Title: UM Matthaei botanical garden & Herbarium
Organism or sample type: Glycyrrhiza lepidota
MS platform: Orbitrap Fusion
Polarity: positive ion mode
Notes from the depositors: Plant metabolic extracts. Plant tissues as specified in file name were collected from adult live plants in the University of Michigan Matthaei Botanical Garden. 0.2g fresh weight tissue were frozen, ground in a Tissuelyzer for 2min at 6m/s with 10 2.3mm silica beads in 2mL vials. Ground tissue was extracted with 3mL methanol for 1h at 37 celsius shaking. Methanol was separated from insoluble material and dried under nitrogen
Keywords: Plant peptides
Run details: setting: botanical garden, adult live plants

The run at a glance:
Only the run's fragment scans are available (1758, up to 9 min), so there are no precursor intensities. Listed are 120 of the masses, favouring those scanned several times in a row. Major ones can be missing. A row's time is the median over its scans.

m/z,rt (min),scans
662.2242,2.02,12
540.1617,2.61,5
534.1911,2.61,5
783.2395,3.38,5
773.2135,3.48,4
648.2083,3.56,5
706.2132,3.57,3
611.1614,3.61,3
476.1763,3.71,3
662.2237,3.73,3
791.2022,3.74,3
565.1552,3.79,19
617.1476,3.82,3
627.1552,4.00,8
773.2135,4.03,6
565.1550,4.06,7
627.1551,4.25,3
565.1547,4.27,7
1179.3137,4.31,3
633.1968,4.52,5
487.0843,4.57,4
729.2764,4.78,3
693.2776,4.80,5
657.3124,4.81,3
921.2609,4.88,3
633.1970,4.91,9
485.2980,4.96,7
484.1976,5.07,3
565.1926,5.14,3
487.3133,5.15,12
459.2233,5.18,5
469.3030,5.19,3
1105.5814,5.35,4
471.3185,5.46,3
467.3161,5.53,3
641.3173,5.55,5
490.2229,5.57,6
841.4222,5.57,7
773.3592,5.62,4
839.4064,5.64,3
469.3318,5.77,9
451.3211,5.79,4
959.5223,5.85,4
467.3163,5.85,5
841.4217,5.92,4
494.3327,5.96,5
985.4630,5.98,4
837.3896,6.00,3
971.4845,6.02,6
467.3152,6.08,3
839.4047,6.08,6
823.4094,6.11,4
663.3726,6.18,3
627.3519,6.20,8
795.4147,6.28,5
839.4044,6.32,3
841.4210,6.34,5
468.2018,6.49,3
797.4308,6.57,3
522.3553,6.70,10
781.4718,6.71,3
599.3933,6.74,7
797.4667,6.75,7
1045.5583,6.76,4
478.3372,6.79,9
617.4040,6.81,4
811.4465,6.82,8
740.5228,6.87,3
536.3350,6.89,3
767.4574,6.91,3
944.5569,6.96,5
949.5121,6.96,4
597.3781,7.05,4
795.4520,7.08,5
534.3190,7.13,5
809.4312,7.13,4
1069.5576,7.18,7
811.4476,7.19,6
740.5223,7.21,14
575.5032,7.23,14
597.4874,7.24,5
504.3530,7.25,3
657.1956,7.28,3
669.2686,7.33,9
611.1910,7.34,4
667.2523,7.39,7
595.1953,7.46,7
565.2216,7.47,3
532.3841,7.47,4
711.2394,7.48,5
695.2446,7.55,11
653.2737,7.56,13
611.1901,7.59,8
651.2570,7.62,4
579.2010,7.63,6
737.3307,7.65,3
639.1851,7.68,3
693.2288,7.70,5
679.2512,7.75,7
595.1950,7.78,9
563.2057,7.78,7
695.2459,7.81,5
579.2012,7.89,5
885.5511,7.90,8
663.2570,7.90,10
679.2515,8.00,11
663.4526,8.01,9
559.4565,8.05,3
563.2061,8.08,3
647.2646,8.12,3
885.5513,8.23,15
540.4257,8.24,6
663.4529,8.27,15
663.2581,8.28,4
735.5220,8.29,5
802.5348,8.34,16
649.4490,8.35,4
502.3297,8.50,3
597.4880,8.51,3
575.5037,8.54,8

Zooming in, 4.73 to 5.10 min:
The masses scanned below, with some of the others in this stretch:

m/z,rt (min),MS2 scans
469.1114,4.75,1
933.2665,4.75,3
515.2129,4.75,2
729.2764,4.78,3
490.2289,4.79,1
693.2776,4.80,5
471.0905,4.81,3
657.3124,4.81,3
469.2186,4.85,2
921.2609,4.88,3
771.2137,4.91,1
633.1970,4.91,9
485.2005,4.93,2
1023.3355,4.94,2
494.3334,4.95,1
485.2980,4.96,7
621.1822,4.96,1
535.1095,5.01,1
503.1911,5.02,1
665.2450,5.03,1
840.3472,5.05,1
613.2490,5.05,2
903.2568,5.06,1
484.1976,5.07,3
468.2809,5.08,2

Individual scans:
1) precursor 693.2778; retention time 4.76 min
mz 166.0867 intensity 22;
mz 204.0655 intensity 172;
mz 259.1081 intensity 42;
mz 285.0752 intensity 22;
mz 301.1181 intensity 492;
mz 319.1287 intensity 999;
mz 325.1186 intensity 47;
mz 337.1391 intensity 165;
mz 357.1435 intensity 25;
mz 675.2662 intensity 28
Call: Best ion formula, uncertain: C35H41N4O11+. Confidence 0.74.
Assigned peaks:
- 204.0655 C11H10NO3+
- 259.1081 C14H15N2O3+
- 301.1181 C16H17N2O4+
- 319.1287 C16H19N2O5+
- 325.1186 C18H17N2O4+
- 337.1391 C16H21N2O6+

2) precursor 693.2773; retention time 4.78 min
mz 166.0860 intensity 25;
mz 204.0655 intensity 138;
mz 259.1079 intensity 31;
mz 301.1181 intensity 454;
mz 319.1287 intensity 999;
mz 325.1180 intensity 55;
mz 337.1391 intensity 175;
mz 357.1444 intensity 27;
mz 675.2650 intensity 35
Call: Ion C35H41N4O11+, likely [M+H]+ of C35H40N4O11; structure open. Confidence 0.74. Likely class: Tetrapyrroles and derivatives.
Assigned peaks:
- 204.0655 C11H10NO3+
- 301.1181 C16H17N2O4+
- 319.1287 C16H19N2O5+
- 325.1180 C18H17N2O4+
- 337.1391 C16H21N2O6+
Possible structures for C35H40N4O11 [M+H]+ (probability):
- COC(=O)C1C(=O)c2c([nH]c(Cc3[nH]c(C=O)c(C)c3CCO)c2C)C1c1[nH]c(C=C2NC(=O)C(C(O)CO)=C2CO)c(C)c1CCC(=O)O (in silico) (11%)
- something else (89%)

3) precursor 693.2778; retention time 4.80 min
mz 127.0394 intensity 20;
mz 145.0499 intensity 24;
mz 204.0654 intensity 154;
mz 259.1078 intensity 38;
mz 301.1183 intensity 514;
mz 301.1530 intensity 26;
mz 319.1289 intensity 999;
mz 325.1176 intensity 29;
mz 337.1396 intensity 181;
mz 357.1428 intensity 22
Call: Best ion formula, uncertain: C35H41N4O11+. Confidence 0.74.
Assigned peaks:
- 204.0654 C11H10NO3+
- 301.1183 C16H17N2O4+
- 319.1289 C16H19N2O5+
- 337.1396 C16H21N2O6+

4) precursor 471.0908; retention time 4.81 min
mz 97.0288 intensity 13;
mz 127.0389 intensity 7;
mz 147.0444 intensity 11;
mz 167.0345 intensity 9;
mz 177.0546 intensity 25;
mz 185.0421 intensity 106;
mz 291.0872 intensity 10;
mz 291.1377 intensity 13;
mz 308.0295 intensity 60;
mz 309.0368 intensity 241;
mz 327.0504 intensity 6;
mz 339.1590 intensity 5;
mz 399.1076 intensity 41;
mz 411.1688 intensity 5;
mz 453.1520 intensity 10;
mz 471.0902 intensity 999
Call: Kaempferol-3-O-glucoside, O=c1c(OC2OC(CO)C(O)C(O)C2O)c(-c2ccc(O)cc2)oc2cc(O)cc(O)c12 or a close isomer (C21H20O11, [M+Na]+). Confidence 0.95. Likely class: Flavonoids.
Assigned peaks:
- 97.0288 C5H5O2+
- 147.0444 C9H7O2+
- 177.0546 C10H9O3+
- 185.0421 C6H10NaO5+
- 291.0872 C15H15O6+
- 308.0295 C15H9NaO6+•
- 309.0368 C15H10NaO6+
- 471.0902 precursor
Possible structures for C21H20O11 [M+Na]+ (probability):
- Kaempferol-3-O-glucoside, O=c1c(OC2OC(CO)C(O)C(O)C2O)c(-c2ccc(O)cc2)oc2cc(O)cc(O)c12 (39%)
- kaempferol 3-O-glucofuranoside, O=c1c(OC2OC(C(O)CO)C(O)C2O)c(-c2ccc(O)cc2)oc2cc(O)cc(O)c12 (4%)
- something else (57%)

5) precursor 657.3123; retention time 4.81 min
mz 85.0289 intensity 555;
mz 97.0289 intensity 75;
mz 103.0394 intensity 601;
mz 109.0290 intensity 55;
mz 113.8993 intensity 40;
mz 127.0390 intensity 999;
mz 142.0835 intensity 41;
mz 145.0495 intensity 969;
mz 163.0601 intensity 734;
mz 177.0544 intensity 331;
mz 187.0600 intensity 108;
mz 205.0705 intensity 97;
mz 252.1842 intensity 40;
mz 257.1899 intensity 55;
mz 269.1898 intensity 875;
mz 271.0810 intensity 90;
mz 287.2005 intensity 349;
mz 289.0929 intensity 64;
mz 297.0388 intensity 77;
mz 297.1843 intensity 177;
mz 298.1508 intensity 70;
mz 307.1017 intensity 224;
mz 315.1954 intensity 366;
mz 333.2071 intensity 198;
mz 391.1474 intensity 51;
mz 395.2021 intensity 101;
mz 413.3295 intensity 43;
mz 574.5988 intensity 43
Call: Ion C32H49O14+, likely [M+H]+ of C32H48O14; structure open. Confidence 0.98.
Assigned peaks:
- 85.0289 C4H5O2+
- 97.0289 C5H5O2+
- 103.0394 C4H7O3+
- 109.0290 C6H5O2+
- 127.0390 C6H7O3+
- 145.0495 C6H9O4+
- 163.0601 C6H11O5+
- 177.0544 C10H9O3+
- 187.0600 C8H11O5+
- 205.0705 C8H13O6+
- 257.1899 C18H25O+
- 269.1898 C19H25O+
- 271.0810 C12H15O7+
- 287.2005 C19H27O2+
- 289.0929 C12H17O8+
- 297.0388 C16H9O6+
- 297.1843 C20H25O2+
- 307.1017 C12H19O9+
- 315.1954 C20H27O3+
- 333.2071 C20H29O4+

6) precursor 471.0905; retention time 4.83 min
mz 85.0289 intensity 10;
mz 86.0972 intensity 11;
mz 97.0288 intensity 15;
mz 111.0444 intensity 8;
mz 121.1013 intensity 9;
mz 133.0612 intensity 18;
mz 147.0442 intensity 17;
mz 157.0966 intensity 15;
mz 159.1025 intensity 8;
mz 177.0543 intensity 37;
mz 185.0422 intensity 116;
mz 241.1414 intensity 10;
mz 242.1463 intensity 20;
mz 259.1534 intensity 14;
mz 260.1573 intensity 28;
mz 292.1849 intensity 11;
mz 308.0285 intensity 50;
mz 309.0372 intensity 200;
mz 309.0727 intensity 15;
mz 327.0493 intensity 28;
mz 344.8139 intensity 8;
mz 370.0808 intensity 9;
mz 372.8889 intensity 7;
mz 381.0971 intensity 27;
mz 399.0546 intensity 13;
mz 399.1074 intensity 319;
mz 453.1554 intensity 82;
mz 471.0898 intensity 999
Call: The ion is C23H19O11+. Possibly formed in the source.

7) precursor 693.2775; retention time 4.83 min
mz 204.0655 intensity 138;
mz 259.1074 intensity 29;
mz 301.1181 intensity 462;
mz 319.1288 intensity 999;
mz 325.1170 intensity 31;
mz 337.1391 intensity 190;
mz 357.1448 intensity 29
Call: Best ion formula, uncertain: C35H41N4O11+. Confidence 0.74.
Assigned peaks:
- 204.0655 C11H10NO3+
- 301.1181 C16H17N2O4+
- 319.1288 C16H19N2O5+
- 337.1391 C16H21N2O6+

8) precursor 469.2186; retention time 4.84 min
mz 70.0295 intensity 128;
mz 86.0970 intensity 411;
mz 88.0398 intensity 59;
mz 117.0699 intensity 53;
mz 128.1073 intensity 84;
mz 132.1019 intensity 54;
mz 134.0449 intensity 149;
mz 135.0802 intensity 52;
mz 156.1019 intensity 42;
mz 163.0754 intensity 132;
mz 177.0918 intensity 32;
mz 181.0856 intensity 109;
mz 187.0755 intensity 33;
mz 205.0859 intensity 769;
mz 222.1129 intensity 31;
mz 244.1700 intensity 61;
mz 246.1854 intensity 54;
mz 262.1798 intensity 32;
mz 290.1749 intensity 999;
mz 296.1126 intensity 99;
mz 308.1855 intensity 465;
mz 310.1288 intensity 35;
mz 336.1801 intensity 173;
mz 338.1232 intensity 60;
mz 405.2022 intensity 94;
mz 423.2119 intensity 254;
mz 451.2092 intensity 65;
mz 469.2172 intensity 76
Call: Ion C22H33N2O9+, likely [M+H]+ of C22H32N2O9; structure open. Confidence 0.85.
Assigned peaks:
- 70.0295 C3H4NO+
- 86.0970 C5H12N+
- 88.0398 C3H6NO2+
- 117.0699 C9H9+
- 128.1073 C7H14NO+
- 132.1019 C6H14NO2+
- 134.0449 C4H8NO4+
- 135.0802 C9H11O+
- 156.1019 C8H14NO2+
- 163.0754 C10H11O2+
- 181.0856 C10H13O3+
- 205.0859 C12H13O3+
- 244.1700 C16H22NO+
- 246.1854 C16H24NO+
- 290.1749 C17H24NO3+
- 296.1126 C14H18NO6+
- 308.1855 C17H26NO4+
- 336.1801 C18H26NO5+
- 338.1232 C16H20NO7+
- 405.2022 C21H29N2O6+ loss of CH2O2 + H2O
- 423.2119 C21H31N2O7+ loss of CH2O2
- 451.2092 C22H31N2O8+ loss of H2O
- 469.2172 precursor

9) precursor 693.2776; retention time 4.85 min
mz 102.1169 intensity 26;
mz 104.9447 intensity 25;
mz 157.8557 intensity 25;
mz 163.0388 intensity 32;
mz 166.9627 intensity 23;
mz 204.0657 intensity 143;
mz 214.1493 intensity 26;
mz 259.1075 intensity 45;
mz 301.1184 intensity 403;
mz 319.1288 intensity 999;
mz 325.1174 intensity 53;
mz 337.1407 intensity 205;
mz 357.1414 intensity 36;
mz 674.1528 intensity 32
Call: Ion C35H41N4O11+, likely [M+H]+ of C35H40N4O11; structure open. Confidence 0.74. Likely class: Tetrapyrroles and derivatives.
Assigned peaks:
- 204.0657 C11H10NO3+
- 259.1075 C14H15N2O3+
- 301.1184 C16H17N2O4+
- 319.1288 C16H19N2O5+
- 325.1174 C18H17N2O4+
- 337.1407 C16H21N2O6+
Possible structures for C35H40N4O11 [M+H]+ (probability):
- COC(=O)C1C(=O)c2c([nH]c(Cc3[nH]c(C=O)c(C)c3CCO)c2C)C1c1[nH]c(C=C2NC(=O)C(C(O)CO)=C2CO)c(C)c1CCC(=O)O (in silico) (11%)
- something else (89%)

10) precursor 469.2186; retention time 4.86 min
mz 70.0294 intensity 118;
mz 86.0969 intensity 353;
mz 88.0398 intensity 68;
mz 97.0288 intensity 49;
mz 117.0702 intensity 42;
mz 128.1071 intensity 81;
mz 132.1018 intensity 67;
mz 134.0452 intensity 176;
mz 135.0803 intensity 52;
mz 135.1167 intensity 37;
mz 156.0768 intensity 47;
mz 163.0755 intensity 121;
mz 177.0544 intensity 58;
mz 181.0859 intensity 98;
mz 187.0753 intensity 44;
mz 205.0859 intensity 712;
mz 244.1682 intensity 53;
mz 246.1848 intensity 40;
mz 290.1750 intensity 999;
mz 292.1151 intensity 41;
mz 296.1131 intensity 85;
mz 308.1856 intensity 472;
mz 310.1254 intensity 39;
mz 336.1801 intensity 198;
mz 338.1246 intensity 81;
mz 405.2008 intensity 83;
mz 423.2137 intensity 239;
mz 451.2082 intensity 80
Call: Ion C22H33N2O9+, likely [M+H]+ of C22H32N2O9; structure open. Confidence 0.84.
Assigned peaks:
- 70.0294 C3H4NO+
- 86.0969 C5H12N+
- 88.0398 C3H6NO2+
- 97.0288 C5H5O2+
- 117.0702 C9H9+
- 128.1071 C7H14NO+
- 132.1018 C6H14NO2+
- 134.0452 C4H8NO4+
- 135.0803 C9H11O+
- 163.0755 C10H11O2+
- 177.0544 C10H9O3+
- 181.0859 C10H13O3+
- 187.0753 C12H11O2+
- 205.0859 C12H13O3+
- 244.1682 C16H22NO+
- 246.1848 C16H24NO+
- 290.1750 C17H24NO3+
- 296.1131 C14H18NO6+
- 308.1856 C17H26NO4+
- 336.1801 C18H26NO5+
- 338.1246 C16H20NO7+
- 405.2008 C21H29N2O6+ loss of CH2O2 + H2O
- 423.2137 C21H31N2O7+ loss of CH2O2
- 451.2082 C22H31N2O8+ loss of H2O

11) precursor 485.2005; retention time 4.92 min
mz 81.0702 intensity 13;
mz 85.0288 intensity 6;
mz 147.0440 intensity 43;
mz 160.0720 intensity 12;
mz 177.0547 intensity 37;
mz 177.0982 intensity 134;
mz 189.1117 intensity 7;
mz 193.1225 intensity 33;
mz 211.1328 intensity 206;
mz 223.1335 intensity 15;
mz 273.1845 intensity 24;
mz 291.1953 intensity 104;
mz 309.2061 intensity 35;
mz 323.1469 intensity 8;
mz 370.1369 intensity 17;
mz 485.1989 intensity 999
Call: Best ion formula, uncertain: C23H33O11+. A better scan would help confirm this. Confidence 0.79.
Assigned peaks:
- 81.0702 C6H9+
- 147.0440 C9H7O2+
- 177.0547 C10H9O3+
- 193.1225 C12H17O2+
- 211.1328 C12H19O3+
- 223.1335 C13H19O3+
- 273.1845 C18H25O2+
- 291.1953 C18H27O3+
- 309.2061 C18H29O4+
- 485.1989 precursor

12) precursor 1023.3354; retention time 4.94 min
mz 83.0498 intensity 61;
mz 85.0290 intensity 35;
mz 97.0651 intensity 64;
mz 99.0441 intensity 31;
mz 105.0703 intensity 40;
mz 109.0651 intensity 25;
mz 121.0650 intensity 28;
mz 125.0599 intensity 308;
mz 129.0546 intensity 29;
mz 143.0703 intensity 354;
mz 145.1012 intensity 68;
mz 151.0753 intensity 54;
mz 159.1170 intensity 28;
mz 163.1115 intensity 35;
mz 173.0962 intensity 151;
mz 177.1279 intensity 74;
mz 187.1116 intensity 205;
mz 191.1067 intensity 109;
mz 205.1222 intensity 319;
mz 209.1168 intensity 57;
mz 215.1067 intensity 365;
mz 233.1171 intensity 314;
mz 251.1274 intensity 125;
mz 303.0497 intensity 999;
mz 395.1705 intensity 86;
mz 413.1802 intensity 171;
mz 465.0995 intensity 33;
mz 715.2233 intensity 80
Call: Small ions: 145.1012 C11H13+, 97.0651 C6H9O+, 83.0498 C5H7O+.

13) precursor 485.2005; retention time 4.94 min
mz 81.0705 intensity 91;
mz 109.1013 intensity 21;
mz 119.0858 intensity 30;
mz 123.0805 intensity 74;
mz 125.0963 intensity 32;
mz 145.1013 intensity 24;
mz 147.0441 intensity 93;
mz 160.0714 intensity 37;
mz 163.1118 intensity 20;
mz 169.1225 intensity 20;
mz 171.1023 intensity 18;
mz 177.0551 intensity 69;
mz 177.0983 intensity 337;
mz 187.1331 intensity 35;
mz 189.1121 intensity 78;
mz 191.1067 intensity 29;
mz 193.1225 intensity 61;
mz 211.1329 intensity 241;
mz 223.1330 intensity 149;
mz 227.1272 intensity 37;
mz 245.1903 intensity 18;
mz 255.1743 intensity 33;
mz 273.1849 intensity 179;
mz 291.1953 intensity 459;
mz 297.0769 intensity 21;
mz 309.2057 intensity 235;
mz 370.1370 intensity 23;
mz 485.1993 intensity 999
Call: Best ion formula, uncertain: C23H33O11+. A better scan would help confirm this. Confidence 0.78.
Assigned peaks:
- 81.0705 C6H9+
- 109.1013 C8H13+
- 119.0858 C9H11+
- 123.0805 C8H11O+
- 125.0963 C8H13O+
- 145.1013 C11H13+
- 147.0441 C9H7O2+
- 163.1118 C11H15O+
- 169.1225 C10H17O2+
- 177.0551 C10H9O3+
- 187.1331 C10H19O3+
- 189.1121 C9H17O4+
- 191.1067 C12H15O2+
- 193.1225 C12H17O2+
- 211.1329 C12H19O3+
- 223.1330 C13H19O3+
- 227.1272 C12H19O4+
- 255.1743 C18H23O+
- 273.1849 C18H25O2+
- 291.1953 C18H27O3+
- 309.2057 C18H29O4+
- 485.1993 precursor

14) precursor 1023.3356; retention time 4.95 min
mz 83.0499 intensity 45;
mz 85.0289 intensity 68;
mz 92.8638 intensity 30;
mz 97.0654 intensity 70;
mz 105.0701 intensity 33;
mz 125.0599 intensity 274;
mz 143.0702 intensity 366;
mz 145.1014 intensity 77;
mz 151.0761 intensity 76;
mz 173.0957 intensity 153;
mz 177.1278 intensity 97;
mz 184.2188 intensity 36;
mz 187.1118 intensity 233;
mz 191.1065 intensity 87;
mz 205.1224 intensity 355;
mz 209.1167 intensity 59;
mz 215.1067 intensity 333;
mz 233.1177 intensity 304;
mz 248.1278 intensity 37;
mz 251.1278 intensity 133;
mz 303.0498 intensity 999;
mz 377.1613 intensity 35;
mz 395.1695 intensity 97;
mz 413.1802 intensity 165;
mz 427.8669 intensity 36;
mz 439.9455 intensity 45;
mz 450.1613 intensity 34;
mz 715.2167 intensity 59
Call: Small ions: 145.1014 C11H13+, 97.0654 C6H9O+, 85.0289 C4H5O2+.

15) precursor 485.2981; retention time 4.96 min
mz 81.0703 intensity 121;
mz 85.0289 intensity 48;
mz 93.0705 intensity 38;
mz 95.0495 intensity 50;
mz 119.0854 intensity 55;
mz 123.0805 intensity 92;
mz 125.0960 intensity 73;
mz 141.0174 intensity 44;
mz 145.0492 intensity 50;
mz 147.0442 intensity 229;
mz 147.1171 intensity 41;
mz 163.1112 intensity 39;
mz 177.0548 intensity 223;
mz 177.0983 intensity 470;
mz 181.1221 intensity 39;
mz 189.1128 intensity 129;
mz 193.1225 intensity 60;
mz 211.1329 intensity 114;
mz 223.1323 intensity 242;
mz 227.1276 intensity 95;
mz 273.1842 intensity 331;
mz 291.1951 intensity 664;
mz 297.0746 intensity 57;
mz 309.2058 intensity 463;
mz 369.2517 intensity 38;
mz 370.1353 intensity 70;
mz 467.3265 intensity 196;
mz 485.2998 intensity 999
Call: Small ions: 147.1171 C11H15+, 119.0854 C9H11+, 95.0495 C6H7O+, 93.0705 C7H9+, 85.0289 C4H5O2+, 81.0703 C6H9+.

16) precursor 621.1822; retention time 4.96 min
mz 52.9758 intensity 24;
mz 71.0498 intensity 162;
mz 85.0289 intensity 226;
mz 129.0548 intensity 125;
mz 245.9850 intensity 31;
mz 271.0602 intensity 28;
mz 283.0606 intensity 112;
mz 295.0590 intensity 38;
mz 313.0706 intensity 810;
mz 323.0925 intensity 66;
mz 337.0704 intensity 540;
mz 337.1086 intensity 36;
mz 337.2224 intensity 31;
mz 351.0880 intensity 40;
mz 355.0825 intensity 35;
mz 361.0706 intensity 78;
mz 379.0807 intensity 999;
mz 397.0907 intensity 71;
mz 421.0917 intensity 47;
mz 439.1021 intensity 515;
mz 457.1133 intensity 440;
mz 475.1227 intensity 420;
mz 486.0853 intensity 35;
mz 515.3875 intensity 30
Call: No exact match. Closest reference: isovitexin 2''-O-rhamnoside, CC1OC(OC2C(c3c(O)cc4oc(-c5ccc(O)cc5)cc(=O)c4c3O)OC(CO)C(O)C2O)C(O)C(O)C1O ([M+H]+ 579.1708), shifted by +42.0106 (+C2H2O). Formula C29H32O15, [M+H]+. The link is tentative.
Assigned peaks:
- 71.0498 C4H7O+
- 85.0289 C4H5O2+
- 129.0548 C6H9O3+
- 271.0602 C15H11O5+
- 283.0606 C16H11O5+
- 295.0590 C17H11O5+
- 313.0706 C17H13O6+
- 323.0925 C19H15O5+
- 337.0704 C19H13O6+
- 337.1086 C20H17O5+
- 351.0880 C20H15O6+
- 355.0825 C19H15O7+
- 379.0807 C21H15O7+
- 397.0907 C21H17O8+
- 439.1021 C23H19O9+
- 457.1133 C23H21O10+
- 475.1227 C23H23O11+

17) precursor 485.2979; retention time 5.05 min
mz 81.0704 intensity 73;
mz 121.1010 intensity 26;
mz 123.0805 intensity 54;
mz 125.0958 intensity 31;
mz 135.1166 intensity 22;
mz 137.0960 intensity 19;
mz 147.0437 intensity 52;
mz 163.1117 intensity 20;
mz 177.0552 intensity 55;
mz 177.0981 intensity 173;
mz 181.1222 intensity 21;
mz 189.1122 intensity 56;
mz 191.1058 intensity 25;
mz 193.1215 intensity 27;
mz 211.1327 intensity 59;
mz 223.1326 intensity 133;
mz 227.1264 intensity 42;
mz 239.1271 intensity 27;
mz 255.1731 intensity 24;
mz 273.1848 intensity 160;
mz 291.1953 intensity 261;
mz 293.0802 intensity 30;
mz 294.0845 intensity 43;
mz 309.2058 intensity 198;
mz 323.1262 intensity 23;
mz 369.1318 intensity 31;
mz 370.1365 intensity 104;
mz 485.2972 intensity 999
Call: Small ions: 135.1166 C10H15+, 121.1010 C9H13+, 81.0704 C6H9+.

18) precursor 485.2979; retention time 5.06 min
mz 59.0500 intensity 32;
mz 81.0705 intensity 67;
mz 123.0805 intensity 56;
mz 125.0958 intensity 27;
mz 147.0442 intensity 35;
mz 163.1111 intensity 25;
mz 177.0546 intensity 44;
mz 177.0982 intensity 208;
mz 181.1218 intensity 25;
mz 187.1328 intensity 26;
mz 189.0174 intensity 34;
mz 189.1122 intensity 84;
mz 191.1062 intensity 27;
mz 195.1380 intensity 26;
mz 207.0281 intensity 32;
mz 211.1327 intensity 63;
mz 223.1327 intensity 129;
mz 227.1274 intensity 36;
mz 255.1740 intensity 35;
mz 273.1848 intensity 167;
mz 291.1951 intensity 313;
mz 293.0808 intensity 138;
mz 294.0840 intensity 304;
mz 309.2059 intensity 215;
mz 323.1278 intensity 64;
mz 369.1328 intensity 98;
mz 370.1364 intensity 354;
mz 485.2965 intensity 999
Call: Small ions: 81.0705 C6H9+, 59.0500 C3H7O+.

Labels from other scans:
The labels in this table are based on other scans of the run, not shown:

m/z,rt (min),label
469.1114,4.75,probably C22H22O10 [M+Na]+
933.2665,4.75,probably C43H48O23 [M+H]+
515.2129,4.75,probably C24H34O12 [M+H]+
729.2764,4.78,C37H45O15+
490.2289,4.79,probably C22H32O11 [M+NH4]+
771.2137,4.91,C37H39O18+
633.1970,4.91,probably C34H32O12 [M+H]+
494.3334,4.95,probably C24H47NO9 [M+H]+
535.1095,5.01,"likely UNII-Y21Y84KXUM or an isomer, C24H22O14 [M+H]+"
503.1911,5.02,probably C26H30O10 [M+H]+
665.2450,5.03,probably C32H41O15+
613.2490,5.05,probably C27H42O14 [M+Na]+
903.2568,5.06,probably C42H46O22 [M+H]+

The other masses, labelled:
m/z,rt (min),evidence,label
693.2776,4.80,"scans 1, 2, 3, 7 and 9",probably C35H40N4O11 [M+H]+
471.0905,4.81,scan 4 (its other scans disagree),"Kaempferol-3-O-glucoside or an isomer, C21H20O11 [M+Na]+"
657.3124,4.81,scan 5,probably C32H48O14 [M+H]+
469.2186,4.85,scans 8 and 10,probably C22H32N2O9 [M+H]+
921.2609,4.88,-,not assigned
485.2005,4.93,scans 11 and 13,tentatively C23H33O11+
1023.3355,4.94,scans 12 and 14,not assigned
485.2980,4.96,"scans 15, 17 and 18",not assigned
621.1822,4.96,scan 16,probably C29H32O15 [M+H]+
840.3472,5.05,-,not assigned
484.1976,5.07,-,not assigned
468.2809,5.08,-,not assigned